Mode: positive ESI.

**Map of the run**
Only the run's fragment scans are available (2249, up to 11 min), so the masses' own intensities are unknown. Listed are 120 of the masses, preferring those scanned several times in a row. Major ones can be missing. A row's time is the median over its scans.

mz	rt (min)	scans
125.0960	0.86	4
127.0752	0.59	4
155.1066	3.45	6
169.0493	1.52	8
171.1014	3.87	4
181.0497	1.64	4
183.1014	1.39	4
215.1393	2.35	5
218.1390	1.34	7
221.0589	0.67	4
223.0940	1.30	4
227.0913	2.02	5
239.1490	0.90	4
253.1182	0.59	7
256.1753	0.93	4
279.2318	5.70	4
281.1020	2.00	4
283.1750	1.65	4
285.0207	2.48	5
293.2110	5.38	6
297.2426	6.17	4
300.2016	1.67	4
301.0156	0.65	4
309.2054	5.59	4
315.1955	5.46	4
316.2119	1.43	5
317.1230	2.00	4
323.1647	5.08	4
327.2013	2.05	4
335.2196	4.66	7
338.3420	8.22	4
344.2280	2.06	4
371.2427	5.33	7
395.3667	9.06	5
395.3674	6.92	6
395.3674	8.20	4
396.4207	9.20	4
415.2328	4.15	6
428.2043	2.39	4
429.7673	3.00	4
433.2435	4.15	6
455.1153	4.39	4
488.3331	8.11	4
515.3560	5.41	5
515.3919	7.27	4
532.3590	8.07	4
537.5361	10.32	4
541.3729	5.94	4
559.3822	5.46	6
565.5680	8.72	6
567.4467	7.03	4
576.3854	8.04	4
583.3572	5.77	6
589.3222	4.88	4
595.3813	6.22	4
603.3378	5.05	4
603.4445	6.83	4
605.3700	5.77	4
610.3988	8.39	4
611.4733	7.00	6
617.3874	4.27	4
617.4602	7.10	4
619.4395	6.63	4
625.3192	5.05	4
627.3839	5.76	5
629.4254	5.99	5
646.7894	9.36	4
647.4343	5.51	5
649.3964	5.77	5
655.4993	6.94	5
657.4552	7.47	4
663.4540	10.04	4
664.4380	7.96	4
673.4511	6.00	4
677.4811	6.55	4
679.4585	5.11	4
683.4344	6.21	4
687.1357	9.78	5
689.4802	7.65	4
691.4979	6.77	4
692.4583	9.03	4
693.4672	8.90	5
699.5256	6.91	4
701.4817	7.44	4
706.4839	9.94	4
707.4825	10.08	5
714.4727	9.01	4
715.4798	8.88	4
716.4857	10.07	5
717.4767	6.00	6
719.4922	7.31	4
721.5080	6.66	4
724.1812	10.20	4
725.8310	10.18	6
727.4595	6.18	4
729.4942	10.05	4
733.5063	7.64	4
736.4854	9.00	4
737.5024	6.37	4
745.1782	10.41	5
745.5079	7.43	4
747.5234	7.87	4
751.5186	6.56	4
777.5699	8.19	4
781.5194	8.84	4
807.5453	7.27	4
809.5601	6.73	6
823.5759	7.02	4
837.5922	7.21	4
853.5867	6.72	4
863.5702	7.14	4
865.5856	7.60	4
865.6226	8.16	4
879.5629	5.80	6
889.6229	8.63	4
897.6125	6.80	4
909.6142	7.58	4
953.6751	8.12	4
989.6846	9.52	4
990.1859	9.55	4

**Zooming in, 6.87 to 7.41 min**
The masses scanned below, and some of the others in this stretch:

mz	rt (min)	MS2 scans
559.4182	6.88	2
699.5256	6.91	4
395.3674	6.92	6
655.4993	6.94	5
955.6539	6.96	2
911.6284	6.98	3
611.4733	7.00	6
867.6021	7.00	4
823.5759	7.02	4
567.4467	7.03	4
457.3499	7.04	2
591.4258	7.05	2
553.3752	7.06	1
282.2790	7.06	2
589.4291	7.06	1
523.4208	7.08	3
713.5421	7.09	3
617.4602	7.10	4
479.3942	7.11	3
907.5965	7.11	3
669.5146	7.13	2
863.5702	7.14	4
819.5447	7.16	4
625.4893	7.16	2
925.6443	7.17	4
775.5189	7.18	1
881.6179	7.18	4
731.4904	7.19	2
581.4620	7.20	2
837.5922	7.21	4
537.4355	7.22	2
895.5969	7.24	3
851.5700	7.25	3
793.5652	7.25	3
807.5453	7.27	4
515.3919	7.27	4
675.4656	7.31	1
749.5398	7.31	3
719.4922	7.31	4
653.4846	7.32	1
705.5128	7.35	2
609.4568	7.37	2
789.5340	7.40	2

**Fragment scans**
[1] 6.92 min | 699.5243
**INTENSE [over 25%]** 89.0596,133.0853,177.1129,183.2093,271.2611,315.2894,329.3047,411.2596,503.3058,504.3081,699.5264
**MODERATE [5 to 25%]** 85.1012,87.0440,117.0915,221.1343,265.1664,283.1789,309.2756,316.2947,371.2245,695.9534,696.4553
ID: Ion C36H75O12+, likely [M+H]+ of C36H74O12; structure open. A better scan would help confirm this.
Annotated peaks: 699.5264: precursor | 503.3058: C22H47O12+ | 411.2596: C19H39O9+ | 329.3047: C20H41O3+ | 315.2894: C19H39O3+ | 117.0915: C6H13O2+ | 89.0596: C4H9O2+ | 87.0440: C4H7O2+ | 85.1012: C6H13+
Structure candidates for C36H74O12 [M+H]+, most likely first: CCCCCCCCCCCCCCOCCOCCOCCOCCOCCOCCOCCOCCOCCOCCOCCO, p=0.24 | other, p=0.76

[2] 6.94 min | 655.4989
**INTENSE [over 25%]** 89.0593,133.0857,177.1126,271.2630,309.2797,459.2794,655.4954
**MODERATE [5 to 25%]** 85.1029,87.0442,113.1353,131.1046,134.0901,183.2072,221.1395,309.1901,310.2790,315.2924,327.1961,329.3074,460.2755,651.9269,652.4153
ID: Ion C34H71O11+, likely [M+H]+ of C34H70O11; structure open.
Annotated peaks: 655.4954: precursor | 459.2794: C20H43O11+ | 309.1901: C14H29O7+ | 271.2630: C17H35O2+ | 89.0593: C4H9O2+ | 87.0442: C4H7O2+

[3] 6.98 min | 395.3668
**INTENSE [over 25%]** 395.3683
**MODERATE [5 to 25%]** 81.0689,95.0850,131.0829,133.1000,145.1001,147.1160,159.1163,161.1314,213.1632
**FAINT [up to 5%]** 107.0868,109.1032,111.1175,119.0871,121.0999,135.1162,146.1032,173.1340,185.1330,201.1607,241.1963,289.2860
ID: Ion formula probably C29H47+. A better scan would help confirm this.
Annotated peaks: 395.3683: precursor | 213.1632: C16H21+ | 185.1330: C14H17+ | 161.1314: C12H17+ | 159.1163: C12H15+ | 147.1160: C11H15+ | 145.1001: C11H13+ | 135.1162: C10H15+ | 111.1175: C8H15+ | 95.0850: C7H11+ | 81.0689: C6H9+
Structure candidates, most likely first: Ikshusterol, CCC(CCC(C)C1CCC2C3C(O)C=C4CC(O)CCC4(C)C3CCC12C)C(C)C as [M+H-2H2O]+, p=0.22 | CCC(C=CC(C)C1CCC2C3C=CC45CC4CCC5(C)C3CCC12C)C(C)C as [M+H]+, p=0.06 | CCC(CCC(C)C1CCC2C3C=CC4=CC=CCC4(C)C3CCC12C)C(C)C as [M+H]+, p=0.04 | other, p=0.68

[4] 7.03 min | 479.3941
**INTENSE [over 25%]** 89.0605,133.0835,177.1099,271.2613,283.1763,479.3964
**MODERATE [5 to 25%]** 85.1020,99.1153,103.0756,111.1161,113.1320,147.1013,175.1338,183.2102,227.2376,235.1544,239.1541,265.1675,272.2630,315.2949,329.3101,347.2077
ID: Ion formula probably C26H55O7+. A better scan would help confirm this.

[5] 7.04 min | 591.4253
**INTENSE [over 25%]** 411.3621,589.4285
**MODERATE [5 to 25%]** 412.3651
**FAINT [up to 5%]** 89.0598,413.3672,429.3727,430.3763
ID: Ion C35H59O7+, likely [M+H]+ of C35H58O7; structure open. Some main peaks are unassigned, so the spectrum may be mixed.

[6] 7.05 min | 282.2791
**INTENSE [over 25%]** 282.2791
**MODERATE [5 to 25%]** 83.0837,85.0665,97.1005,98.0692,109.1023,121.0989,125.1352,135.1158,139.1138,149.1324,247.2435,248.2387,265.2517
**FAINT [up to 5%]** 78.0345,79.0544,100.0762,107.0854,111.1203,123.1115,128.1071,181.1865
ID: Ion formula C18H36NO+; adduct and structure open.

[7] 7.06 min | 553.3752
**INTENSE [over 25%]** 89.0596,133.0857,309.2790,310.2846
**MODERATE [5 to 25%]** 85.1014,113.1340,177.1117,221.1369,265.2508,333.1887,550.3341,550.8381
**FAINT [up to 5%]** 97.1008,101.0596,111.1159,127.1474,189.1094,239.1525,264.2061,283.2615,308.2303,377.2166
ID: Low-mass fragments fit 89.0596 C4H9O2+, 85.1014 C6H13+. Possible markers: 89.0596 (polyethylene glycol unit).

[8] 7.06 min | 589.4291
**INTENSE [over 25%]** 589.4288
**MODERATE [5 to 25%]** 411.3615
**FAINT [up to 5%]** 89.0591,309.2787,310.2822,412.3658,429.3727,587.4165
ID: Ion formula probably C30H62NaO9+. Another ion of the same compound would help confirm this.

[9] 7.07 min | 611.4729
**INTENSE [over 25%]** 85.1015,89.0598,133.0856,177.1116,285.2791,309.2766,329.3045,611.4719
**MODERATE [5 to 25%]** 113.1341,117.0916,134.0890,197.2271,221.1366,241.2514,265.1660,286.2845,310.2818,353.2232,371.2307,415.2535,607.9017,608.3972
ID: Tentatively CCCCCCCCCCCCCCOCCOCCOCCOCCOCCOCCOCCOCCOCCO or a related isomer (C32H66O10, [M+H]+).
Annotated peaks: 611.4719: precursor | 415.2535: C18H39O10+ | 329.3045: C20H41O3+ | 285.2791: C18H37O2+ | 241.2514: C16H33O+ | 197.2271: C14H29+ | 117.0916: C6H13O2+ | 89.0598: C4H9O2+ | 85.1015: C6H13+

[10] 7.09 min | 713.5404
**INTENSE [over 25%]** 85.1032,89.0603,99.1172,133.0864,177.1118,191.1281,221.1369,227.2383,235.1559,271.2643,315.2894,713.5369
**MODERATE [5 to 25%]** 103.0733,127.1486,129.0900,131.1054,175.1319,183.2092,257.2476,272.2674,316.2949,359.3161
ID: Low-mass fragments fit 99.1172 C7H15+.

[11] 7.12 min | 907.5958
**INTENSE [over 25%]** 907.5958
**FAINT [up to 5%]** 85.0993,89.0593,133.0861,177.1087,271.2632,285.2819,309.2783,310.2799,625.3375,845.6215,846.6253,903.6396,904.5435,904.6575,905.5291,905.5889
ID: Low-mass fragments fit 89.0593 C4H9O2+. Possible markers: 89.0593 (polyethylene glycol unit).

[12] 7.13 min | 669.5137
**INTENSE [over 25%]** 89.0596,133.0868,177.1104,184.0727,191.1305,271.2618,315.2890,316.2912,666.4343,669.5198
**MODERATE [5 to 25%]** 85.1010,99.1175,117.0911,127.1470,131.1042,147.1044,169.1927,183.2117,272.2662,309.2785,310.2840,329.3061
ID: Low-mass fragments fit 117.0911 C6H13O2+, 89.0596 C4H9O2+, 85.1010 C6H13+. Possible markers: 89.0596 (polyethylene glycol unit).

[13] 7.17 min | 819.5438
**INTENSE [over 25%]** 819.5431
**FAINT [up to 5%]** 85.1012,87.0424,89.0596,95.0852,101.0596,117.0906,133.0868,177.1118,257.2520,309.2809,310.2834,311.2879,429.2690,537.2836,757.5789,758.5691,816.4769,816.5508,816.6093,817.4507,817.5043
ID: Low-mass fragments fit 117.0906 C6H13O2+, 101.0596 C5H9O2+, 95.0852 C7H11+, 89.0596 C4H9O2+, 85.1012 C6H13+. Possible markers: 89.0596 (polyethylene glycol unit).

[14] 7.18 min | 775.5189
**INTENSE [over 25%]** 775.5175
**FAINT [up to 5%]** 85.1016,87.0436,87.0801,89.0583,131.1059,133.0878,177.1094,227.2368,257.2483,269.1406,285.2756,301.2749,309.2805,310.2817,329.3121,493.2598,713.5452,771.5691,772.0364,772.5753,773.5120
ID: Low-mass fragments fit 87.0801 C5H11O+, 87.0436 C4H7O2+.

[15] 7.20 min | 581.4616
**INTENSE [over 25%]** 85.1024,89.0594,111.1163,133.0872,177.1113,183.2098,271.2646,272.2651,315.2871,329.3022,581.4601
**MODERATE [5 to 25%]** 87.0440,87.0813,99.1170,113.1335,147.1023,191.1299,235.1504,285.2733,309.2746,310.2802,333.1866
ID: Ion formula probably C31H65O9+. A better scan would help confirm this.

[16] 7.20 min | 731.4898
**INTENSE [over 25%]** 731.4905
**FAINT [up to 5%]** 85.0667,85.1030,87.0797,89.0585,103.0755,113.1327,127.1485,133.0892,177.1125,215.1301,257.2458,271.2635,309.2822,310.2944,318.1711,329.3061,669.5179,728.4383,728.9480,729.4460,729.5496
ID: Low-mass fragments fit 113.1327 C8H17+, 103.0755 C5H11O2+.

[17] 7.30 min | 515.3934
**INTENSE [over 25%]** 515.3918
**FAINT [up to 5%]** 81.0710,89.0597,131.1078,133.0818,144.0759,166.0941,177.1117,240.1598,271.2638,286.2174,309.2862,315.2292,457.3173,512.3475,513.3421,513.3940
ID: Ion formula probably C27H56NaO7+. A better scan would help confirm this.

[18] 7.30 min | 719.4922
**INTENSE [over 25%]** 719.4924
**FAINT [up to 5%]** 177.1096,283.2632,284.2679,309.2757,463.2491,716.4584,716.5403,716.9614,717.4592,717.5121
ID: Tentatively CCCCCCCCCCCCCCCC(=O)OCCOCCOCCOCCOCCOCCOCCOCCOCCOCCO or a related isomer (C36H72O12, [M+Na]+).

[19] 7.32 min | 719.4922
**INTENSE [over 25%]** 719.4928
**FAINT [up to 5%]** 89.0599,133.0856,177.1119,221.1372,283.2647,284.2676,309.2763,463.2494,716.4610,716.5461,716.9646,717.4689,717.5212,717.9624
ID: Ion formula probably C36H72NaO12+.

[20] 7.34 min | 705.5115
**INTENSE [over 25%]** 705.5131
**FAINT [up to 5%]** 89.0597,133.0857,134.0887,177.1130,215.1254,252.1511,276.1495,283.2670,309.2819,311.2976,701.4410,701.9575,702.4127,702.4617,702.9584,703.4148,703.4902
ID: Low-mass fragments fit 89.0597 C4H9O2+. Possible markers: 89.0597 (polyethylene glycol unit).

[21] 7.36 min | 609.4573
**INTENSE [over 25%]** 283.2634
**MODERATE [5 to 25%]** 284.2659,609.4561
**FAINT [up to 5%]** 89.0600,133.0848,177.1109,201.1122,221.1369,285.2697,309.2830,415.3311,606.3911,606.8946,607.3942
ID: Ion formula probably C32H65O10+. A better scan would help confirm this.
Annotated peaks: 609.4561: precursor | 283.2634: C18H35O2+
Structure candidates for C32H64O10 [M+H]+, most likely first: CCCCCCCCCCCCCCCC(=O)OCCOCCOCCOCCOCCOCCOCCOCCO, p=0.15 | other, p=0.85

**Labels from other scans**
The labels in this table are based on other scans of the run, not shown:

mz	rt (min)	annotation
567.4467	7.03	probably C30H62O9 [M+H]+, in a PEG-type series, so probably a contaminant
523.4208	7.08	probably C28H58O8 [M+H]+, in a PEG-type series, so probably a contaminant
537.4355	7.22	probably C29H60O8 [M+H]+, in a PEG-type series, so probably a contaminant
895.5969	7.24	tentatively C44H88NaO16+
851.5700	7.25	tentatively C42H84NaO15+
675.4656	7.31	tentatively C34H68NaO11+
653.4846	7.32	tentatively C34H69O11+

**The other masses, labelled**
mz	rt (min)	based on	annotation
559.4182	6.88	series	probably a PEG-type polymer or detergent, one of a series 44.026 Da apart in neutral mass
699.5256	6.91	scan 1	probably C36H74O12 [M+H]+, in a PEG-type series, so probably a contaminant
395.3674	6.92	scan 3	tentatively C29H47+
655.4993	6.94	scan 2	probably C34H70O11 [M+H]+, in a PEG-type series, so probably a contaminant
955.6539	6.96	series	probably a PEG-type polymer or detergent, one of a series 44.026 Da apart in neutral mass
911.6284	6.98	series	probably a PEG-type polymer or detergent, one of a series 44.026 Da apart in neutral mass
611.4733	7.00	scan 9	tentatively CCCCCCCCCCCCCCOCCOCCOCCOCCOCCOCCOCCOCCOCCO or an isomer, C32H66O10 [M+H]+, usually a lab contaminant
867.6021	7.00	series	probably a PEG-type polymer or detergent, one of a series 44.026 Da apart in neutral mass
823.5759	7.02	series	probably a PEG-type polymer or detergent, one of a series 44.026 Da apart in neutral mass
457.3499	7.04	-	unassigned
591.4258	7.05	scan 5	probably C35H58O7 [M+H]+ (the spectrum may be mixed)
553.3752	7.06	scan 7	unassigned
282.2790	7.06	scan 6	probably C18H36NO+
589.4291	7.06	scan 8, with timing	probably [M+Na]+ of the molecule that gives 567.4467 (C30H62O9), in a PEG-type series, so probably a contaminant
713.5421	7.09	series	probably a PEG-type polymer or detergent, one of a series 44.026 Da apart in neutral mass
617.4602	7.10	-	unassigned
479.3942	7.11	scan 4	tentatively C26H55O7+, in a PEG-type series, so probably a contaminant
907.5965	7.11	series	probably a PEG-type polymer or detergent, one of a series 44.026 Da apart in neutral mass
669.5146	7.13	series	probably a PEG-type polymer or detergent, one of a series 44.026 Da apart in neutral mass
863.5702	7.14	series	probably a PEG-type polymer or detergent, one of a series 44.026 Da apart in neutral mass
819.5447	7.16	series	probably a PEG-type polymer or detergent, one of a series 44.026 Da apart in neutral mass
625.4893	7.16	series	probably a PEG-type polymer or detergent, one of a series 44.026 Da apart in neutral mass
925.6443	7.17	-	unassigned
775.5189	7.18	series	probably a PEG-type polymer or detergent, one of a series 44.026 Da apart in neutral mass
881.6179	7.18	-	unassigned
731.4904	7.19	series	probably a PEG-type polymer or detergent, one of a series 44.026 Da apart in neutral mass
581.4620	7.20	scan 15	tentatively C31H65O9+, in a PEG-type series, so probably a contaminant
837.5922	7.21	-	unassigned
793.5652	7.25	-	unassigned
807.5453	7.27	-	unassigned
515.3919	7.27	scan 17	tentatively C27H56NaO7+
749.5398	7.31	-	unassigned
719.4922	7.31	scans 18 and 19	tentatively CCCCCCCCCCCCCCCC(=O)OCCOCCOCCOCCOCCOCCOCCOCCOCCOCCO or an isomer, C36H72O12 [M+Na]+, usually a lab contaminant
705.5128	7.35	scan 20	unassigned
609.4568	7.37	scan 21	tentatively C32H65O10+
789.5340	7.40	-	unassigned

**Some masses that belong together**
- At 7.03 min, 2 masses probably come from one molecule, C30H62O9, in a PEG-type series, so probably a contaminant: 567.4467 [M+H]+ and 589.4291 [M+Na]+.